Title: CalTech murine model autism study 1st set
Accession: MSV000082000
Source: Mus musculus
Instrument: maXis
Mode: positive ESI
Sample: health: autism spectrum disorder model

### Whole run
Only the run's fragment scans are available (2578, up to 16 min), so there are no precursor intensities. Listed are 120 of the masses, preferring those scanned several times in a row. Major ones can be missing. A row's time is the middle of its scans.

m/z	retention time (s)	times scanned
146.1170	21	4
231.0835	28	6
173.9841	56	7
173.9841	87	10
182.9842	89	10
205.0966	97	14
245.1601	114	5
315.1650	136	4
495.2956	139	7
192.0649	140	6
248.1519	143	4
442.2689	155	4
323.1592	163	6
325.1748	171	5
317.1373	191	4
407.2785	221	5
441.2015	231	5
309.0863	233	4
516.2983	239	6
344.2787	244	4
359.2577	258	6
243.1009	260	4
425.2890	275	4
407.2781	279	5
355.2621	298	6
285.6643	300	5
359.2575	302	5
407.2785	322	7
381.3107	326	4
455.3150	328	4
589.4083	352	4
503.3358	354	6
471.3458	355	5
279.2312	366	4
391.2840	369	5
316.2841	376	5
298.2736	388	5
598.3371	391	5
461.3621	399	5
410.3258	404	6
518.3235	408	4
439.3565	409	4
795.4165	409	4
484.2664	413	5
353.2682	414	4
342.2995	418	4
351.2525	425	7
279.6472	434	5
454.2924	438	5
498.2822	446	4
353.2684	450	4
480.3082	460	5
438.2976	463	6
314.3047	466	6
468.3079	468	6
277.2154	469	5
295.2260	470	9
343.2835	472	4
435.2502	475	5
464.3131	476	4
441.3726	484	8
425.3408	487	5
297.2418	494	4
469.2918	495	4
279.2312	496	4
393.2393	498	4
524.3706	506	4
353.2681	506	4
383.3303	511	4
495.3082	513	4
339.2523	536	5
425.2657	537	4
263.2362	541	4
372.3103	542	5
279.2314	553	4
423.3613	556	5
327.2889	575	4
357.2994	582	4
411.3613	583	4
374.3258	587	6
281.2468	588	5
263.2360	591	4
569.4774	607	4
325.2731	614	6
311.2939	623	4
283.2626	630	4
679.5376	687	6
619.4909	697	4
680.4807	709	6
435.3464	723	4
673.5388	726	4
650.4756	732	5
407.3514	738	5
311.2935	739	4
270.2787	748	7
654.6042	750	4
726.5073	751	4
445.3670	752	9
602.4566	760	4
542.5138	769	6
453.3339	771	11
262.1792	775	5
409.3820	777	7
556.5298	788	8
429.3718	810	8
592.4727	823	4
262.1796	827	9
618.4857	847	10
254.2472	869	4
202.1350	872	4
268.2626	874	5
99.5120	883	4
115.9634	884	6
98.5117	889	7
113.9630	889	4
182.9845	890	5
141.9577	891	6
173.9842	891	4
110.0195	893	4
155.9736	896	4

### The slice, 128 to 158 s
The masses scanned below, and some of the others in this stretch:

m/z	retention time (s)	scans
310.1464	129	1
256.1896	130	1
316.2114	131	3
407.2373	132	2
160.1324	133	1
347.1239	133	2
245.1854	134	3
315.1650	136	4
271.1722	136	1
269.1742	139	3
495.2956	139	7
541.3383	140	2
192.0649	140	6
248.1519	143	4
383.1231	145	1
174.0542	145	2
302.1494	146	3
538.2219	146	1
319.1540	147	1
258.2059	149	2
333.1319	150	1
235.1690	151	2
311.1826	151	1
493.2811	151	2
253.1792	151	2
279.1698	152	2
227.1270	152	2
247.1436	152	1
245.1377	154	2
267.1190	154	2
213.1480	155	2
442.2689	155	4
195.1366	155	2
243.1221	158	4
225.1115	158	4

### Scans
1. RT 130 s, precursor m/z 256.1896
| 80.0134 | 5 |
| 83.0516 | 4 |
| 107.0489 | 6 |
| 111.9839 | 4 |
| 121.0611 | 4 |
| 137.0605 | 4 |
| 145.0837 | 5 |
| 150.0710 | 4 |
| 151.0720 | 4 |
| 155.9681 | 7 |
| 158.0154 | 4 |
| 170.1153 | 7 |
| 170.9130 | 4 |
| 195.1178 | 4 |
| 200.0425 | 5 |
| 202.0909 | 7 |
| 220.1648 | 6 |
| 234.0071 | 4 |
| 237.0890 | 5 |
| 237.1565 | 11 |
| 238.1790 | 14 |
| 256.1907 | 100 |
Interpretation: Ion formula probably C14H26NO3+.

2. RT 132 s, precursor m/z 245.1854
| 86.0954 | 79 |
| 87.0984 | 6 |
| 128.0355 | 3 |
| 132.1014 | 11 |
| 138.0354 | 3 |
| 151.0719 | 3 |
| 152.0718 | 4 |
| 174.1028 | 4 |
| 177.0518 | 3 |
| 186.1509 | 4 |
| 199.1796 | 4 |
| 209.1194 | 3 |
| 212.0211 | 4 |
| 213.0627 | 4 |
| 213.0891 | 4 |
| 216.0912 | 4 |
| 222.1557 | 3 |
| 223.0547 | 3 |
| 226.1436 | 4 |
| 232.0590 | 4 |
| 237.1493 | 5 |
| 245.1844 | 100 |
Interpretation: Ion C12H25N2O3+, likely [M+H]+ of C12H24N2O3; structure open. Likely class: Carboxylic acids and derivatives.
Candidates for C12H24N2O3 [M+H]+, with the chance of each: Leucylleucine, CC(C)CC(N)C(=O)NC(CC(C)C)C(=O)O: 26% | H-Leu-Ile-OH, CCC(C)C(NC(=O)C(N)CC(C)C)C(=O)O: 13% | H-Ile-Leu-OH, CCC(C)C(N)C(=O)NC(CC(C)C)C(=O)O: 5% | none of these: 56%
Annotated peaks: 245.1844 C12H25N2O3+ (precursor) | 199.1796 C11H23N2O+ loss of CH2O2 | 132.1014 C6H14NO2+ loss of C6H11NO | 86.0954 C5H12N+ loss of C7H13NO3

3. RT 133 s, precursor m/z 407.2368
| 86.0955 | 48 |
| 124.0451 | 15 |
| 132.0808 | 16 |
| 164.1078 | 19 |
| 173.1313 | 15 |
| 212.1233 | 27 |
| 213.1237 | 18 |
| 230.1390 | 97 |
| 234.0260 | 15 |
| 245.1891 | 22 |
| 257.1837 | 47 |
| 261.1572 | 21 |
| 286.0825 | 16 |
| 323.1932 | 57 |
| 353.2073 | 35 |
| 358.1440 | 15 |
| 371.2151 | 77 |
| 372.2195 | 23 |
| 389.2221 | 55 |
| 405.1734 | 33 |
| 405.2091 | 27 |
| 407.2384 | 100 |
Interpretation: Ion formula probably C18H35N2O8+. A better scan would help confirm this.

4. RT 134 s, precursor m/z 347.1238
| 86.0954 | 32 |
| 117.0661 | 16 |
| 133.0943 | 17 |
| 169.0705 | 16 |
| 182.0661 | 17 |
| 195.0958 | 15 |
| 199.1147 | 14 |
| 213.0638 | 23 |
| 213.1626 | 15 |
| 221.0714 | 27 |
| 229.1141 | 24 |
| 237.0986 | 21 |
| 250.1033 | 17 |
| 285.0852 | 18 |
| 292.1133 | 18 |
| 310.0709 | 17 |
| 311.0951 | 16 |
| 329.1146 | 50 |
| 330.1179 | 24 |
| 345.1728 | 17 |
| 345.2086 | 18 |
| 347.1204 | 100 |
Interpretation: Ion formula probably C17H19N2O6+. A better scan would help confirm this.

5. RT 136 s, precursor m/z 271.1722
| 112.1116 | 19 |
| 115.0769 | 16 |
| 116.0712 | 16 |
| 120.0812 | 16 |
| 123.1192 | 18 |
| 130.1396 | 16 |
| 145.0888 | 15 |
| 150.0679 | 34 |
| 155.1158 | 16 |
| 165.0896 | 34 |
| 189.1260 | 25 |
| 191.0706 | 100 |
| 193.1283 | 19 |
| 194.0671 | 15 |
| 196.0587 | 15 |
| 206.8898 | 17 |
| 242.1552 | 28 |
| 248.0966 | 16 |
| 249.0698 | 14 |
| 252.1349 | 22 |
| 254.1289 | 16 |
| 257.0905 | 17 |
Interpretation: Small ions: 112.1116 C7H14N+.

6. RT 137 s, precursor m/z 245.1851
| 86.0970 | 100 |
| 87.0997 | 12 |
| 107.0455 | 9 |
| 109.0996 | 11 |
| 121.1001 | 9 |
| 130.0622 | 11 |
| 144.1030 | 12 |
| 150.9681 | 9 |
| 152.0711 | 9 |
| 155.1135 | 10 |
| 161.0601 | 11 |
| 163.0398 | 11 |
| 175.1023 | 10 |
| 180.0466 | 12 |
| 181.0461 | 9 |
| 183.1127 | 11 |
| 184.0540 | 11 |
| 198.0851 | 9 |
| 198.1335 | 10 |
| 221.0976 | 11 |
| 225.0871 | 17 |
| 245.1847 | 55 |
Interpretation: Ion C12H25N2O3+, likely [M+H]+ of C12H24N2O3; structure open. Likely class: Carboxylic acids and derivatives. A better scan would help confirm this.
Candidates for C12H24N2O3 [M+H]+, with the chance of each: Leucylleucine, CC(C)CC(N)C(=O)NC(CC(C)C)C(=O)O: 12% | H-Leu-Ile-OH, CCC(C)C(NC(=O)C(N)CC(C)C)C(=O)O: 3% | none of these: 85%
Annotated peaks: 245.1847 C12H25N2O3+ (precursor) | 183.1127 C9H15N2O2+ | 121.1001 C9H13+ | 107.0455 C2H7N2O3+ loss of C10H18 | 86.0970 C5H12N+ loss of C7H13NO3

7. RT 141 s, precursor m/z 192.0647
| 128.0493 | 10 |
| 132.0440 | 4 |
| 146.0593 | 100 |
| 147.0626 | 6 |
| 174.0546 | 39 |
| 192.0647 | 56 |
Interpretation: Composition C10H10NO3+; not identified further. Likely class: Indoles and derivatives.
Annotated peaks: 192.0647 C10H10NO3+ (precursor) | 174.0546 C10H8NO2+ loss of H2O | 146.0593 C9H8NO+ loss of CH2O2 | 128.0493 C9H6N+ loss of CH2O2 + H2O

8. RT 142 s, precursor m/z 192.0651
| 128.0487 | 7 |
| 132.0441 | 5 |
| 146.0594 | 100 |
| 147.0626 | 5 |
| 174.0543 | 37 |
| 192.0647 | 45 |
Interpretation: Composition C10H10NO3+; not identified further. Likely class: Indoles and derivatives.
Annotated peaks: 192.0647 C10H10NO3+ (precursor) | 174.0543 C10H8NO2+ loss of H2O | 146.0594 C9H8NO+ loss of CH2O2 | 132.0441 C8H6NO+ loss of C2H4O2 | 128.0487 C9H6N+ loss of CH2O2 + H2O

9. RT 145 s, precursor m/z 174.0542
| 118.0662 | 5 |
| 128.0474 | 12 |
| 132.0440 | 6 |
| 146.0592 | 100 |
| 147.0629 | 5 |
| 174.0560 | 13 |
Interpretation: Composition C10H8NO2+; not identified further.
Candidates, with the chance of each: (2-oxo-2,3-dihydro-1H-indol-3-yl)acetic acid, O=C(O)CC1C(O)=Nc2ccccc21 as [M+H-H2O]+: 26% | N-Phenylmaleimide, O=C1C=CC(=O)N1c1ccccc1 as [M+H]+: 4% | none of these: 70%
Annotated peaks: 174.0560 C10H8NO2+ (precursor) | 146.0592 C9H8NO+ loss of CO | 132.0440 C8H6NO+ loss of C2H2O

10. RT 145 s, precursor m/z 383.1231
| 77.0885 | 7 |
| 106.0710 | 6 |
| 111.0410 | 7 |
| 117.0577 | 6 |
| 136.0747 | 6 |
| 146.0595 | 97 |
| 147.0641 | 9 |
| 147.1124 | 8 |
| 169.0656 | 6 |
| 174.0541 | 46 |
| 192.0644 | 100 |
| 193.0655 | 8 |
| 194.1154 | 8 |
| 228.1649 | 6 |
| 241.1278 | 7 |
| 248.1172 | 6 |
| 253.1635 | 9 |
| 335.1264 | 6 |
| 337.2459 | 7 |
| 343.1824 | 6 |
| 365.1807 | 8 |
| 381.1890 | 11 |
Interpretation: Ion formula probably C20H19N2O6+.
Annotated peaks: 192.0644 C10H10NO3+ loss of C10H9NO3 | 174.0541 C10H8NO2+ | 146.0595 C9H8NO+ | 136.0747 C8H10NO+

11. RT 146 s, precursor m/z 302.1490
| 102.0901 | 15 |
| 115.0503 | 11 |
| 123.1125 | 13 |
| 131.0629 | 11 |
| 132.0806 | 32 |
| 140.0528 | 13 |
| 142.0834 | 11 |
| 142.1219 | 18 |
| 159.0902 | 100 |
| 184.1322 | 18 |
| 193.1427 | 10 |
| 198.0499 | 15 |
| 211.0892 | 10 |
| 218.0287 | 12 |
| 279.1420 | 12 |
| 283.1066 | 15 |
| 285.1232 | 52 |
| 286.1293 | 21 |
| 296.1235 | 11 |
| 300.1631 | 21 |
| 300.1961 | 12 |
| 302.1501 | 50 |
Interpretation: Ion C16H20N3O3+, likely [M+H]+ of C16H19N3O3; structure open.
Candidates for C16H19N3O3 [M+H]+, with the chance of each: trp-pro, NC(Cc1c[nH]c2ccccc12)C(=O)N1CCCC1C(=O)O: 42% | NC(Cc1cc2ccccc2[nH]1)C(=O)N1CCCC1C(=O)O: 6% | none of these: 52%
Annotated peaks: 302.1501 C16H20N3O3+ (precursor) | 285.1232 C16H17N2O3+ loss of NH3 | 159.0902 C10H11N2+ loss of C6H9NO3 | 142.1219 C8H16NO+ loss of C8H4N2O2 | 132.0806 C9H10N+ loss of C7H10N2O3 | 115.0503 C4H7N2O2+ loss of C12H13NO | 102.0901 C5H12NO+

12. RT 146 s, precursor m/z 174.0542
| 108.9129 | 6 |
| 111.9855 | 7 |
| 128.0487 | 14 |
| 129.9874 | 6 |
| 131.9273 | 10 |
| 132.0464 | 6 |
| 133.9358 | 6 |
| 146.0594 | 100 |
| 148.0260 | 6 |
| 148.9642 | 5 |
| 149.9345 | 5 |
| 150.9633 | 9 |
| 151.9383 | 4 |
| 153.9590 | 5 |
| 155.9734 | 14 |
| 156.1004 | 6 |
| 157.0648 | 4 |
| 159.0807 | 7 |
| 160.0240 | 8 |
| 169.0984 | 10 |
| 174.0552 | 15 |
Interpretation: Ion C10H8NO2+, likely [M+H]+ of C10H7NO2; structure open.
Annotated peaks: 174.0552 C10H8NO2+ (precursor) | 146.0594 C9H8NO+ loss of CO | 128.0487 C9H6N+ loss of CH2O2

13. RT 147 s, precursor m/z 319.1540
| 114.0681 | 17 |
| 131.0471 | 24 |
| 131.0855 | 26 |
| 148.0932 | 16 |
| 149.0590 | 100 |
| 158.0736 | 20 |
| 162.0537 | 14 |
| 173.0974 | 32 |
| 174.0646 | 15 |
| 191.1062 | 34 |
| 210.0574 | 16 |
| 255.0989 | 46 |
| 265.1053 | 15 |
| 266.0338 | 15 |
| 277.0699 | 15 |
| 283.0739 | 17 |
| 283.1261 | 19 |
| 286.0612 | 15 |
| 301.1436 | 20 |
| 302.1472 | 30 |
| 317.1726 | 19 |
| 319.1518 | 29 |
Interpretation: Precursor loses H2O to 301.1436. Small ions: 131.0855 C10H11+.

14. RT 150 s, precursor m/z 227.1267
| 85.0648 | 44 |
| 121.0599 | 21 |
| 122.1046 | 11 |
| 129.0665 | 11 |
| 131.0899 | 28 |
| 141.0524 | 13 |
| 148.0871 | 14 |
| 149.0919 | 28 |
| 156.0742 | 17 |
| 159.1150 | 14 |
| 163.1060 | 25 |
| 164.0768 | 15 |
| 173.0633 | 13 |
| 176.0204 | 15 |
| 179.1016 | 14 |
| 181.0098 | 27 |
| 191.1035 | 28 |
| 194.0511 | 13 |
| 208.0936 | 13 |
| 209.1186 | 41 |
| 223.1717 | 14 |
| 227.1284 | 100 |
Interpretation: Small ions: 85.0648 C5H9O+.

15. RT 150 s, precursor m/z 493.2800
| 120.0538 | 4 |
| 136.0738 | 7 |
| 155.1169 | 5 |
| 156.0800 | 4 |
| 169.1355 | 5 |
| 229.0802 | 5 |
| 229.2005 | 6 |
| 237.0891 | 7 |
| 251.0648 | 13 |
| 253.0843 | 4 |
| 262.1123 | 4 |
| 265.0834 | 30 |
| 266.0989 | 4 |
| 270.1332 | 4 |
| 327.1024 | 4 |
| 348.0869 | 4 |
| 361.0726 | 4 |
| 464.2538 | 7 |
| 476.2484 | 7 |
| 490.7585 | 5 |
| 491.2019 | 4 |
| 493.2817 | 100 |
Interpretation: Small ions: 156.0800 C11H10N+, 155.1169 C8H15N2O+.

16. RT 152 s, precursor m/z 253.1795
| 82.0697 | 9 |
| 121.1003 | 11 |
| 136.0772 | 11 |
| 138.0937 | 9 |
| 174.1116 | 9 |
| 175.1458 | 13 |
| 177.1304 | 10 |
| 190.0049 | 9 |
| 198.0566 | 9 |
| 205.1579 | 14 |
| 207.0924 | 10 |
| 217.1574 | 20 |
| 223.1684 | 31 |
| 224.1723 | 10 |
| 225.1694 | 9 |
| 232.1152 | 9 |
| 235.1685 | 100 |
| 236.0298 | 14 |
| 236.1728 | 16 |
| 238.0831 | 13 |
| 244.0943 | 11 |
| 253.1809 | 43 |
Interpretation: Composition C15H25O3+; not identified further.
Annotated peaks: 253.1809 C15H25O3+ (precursor) | 235.1685 C15H23O2+ loss of H2O | 223.1684 C14H23O2+ loss of CH2O | 217.1574 C15H21O+ loss of 2 H2O | 205.1579 C14H21O+ loss of CH4O2 | 121.1003 C9H13+ loss of C6H12O3

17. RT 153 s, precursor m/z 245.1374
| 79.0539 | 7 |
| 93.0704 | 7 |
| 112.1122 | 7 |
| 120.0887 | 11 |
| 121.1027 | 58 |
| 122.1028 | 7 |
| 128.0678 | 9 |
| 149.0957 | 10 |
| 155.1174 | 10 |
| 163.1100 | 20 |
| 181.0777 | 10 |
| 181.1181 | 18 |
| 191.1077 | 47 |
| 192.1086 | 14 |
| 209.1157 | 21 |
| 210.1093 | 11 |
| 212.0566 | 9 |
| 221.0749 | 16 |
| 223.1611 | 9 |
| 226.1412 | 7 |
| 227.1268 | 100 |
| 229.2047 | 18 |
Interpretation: Ion formula probably C12H21O5+.

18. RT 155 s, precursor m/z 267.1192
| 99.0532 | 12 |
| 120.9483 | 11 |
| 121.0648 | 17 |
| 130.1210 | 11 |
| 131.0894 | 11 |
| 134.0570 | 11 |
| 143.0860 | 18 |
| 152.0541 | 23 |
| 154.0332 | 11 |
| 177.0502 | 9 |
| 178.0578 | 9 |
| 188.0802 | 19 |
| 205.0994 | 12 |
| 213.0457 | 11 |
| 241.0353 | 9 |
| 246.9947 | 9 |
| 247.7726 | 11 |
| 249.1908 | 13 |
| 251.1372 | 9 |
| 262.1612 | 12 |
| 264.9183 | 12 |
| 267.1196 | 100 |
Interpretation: Composition C12H20NaO5+; not identified further. This ion alone may not settle the call.

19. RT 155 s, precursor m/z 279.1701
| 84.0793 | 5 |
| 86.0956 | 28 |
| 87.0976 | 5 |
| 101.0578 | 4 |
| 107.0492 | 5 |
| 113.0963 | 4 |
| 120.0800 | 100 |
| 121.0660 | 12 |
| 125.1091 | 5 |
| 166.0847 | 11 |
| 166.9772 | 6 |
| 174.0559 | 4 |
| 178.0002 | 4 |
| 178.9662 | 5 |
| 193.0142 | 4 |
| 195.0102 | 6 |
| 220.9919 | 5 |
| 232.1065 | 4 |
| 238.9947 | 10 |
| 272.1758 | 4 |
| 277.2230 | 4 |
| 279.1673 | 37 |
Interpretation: Ion C15H23N2O3+, likely [M+H]+ of C15H22N2O3; structure open. Likely class: Carboxylic acids and derivatives.
Candidates for C15H22N2O3 [M+H]+, with the chance of each: H-Leu-Phe-OH, CC(C)CC(N)C(=O)NC(Cc1ccccc1)C(=O)O: 14% | none of these: 86%
Annotated peaks: 279.1673 C15H23N2O3+ (precursor) | 166.0847 C9H12NO2+ loss of C6H11NO | 120.0800 C8H10N+ loss of C7H13NO3 | 113.0963 C7H13O+ loss of C8H10N2O2 | 107.0492 C7H7O+ loss of C8H16N2O2 | 86.0956 C5H12N+ loss of C10H11NO3

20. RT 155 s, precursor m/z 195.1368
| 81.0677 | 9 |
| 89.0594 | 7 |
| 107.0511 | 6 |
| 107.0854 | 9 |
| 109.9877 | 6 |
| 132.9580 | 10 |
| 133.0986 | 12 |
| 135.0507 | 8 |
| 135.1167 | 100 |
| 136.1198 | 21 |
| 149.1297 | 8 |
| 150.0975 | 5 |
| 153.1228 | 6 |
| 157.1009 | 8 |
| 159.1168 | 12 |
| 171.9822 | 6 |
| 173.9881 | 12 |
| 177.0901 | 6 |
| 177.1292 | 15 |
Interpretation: Composition C12H19O2+; not identified further.
Candidates for C12H18O2 [M+H]+, with the chance of each: C=C(C)C1CC=C(C)C(OC(C)=O)C1: 13% | none of these: 87%
Annotated peaks: 159.1168 C12H15+ loss of 2 H2O | 135.1167 C10H15+ loss of C2H4O2 | 107.0854 C8H11+ loss of C4H8O2

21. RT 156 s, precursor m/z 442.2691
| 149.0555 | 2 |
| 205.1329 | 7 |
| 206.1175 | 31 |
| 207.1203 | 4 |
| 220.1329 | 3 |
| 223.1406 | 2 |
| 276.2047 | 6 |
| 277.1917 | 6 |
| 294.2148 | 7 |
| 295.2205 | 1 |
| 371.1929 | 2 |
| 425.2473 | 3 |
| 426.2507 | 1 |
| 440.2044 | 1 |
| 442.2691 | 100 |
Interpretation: Ion C25H36N3O4+, likely [M+H]+ of C25H35N3O4; structure open. Likely class: Phenols.
Candidates for C25H35N3O4 [M+H]+, with the chance of each: NCCCCN(CCCNC(=O)CCc1ccc(O)cc1)C(=O)CCc1ccc(O)cc1 (in silico): 11% | O=C(CCc1ccc(O)cc1)NCCCCNCCCNC(=O)CCc1ccc(O)cc1 (in silico): 5% | none of these: 84%
Annotated peaks: 442.2691 C25H36N3O4+ (precursor) | 220.1329 C13H18NO2+ | 206.1175 C12H16NO2+ | 205.1329 C12H17N2O+ | 149.0555 C4H9N2O4+

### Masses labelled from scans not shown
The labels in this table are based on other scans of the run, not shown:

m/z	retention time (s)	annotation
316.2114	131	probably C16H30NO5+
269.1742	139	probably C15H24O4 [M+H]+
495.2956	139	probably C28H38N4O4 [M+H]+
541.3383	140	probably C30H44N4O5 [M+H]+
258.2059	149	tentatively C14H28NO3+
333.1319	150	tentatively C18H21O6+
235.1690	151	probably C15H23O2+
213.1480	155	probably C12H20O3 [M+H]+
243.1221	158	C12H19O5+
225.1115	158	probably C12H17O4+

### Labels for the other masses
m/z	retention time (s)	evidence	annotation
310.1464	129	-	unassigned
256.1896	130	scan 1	tentatively C14H26NO3+
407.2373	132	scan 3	tentatively C18H35N2O8+
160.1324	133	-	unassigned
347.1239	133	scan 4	tentatively C17H19N2O6+
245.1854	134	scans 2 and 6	probably C12H24N2O3 [M+H]+
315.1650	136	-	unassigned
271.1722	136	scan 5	unassigned
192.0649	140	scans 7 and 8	C10H10NO3+
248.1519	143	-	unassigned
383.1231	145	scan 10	tentatively C20H19N2O6+
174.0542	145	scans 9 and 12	probably C10H7NO2 [M+H]+
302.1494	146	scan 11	probably C16H19N3O3 [M+H]+
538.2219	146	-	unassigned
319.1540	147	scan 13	unassigned
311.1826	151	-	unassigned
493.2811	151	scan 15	unassigned
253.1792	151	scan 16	C15H25O3+
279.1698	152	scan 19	probably C15H22N2O3 [M+H]+
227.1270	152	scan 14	unassigned
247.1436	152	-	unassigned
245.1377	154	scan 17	tentatively C12H21O5+
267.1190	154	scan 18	probably C12H20NaO5+
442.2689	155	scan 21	probably C25H35N3O4 [M+H]+
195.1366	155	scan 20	C12H19O2+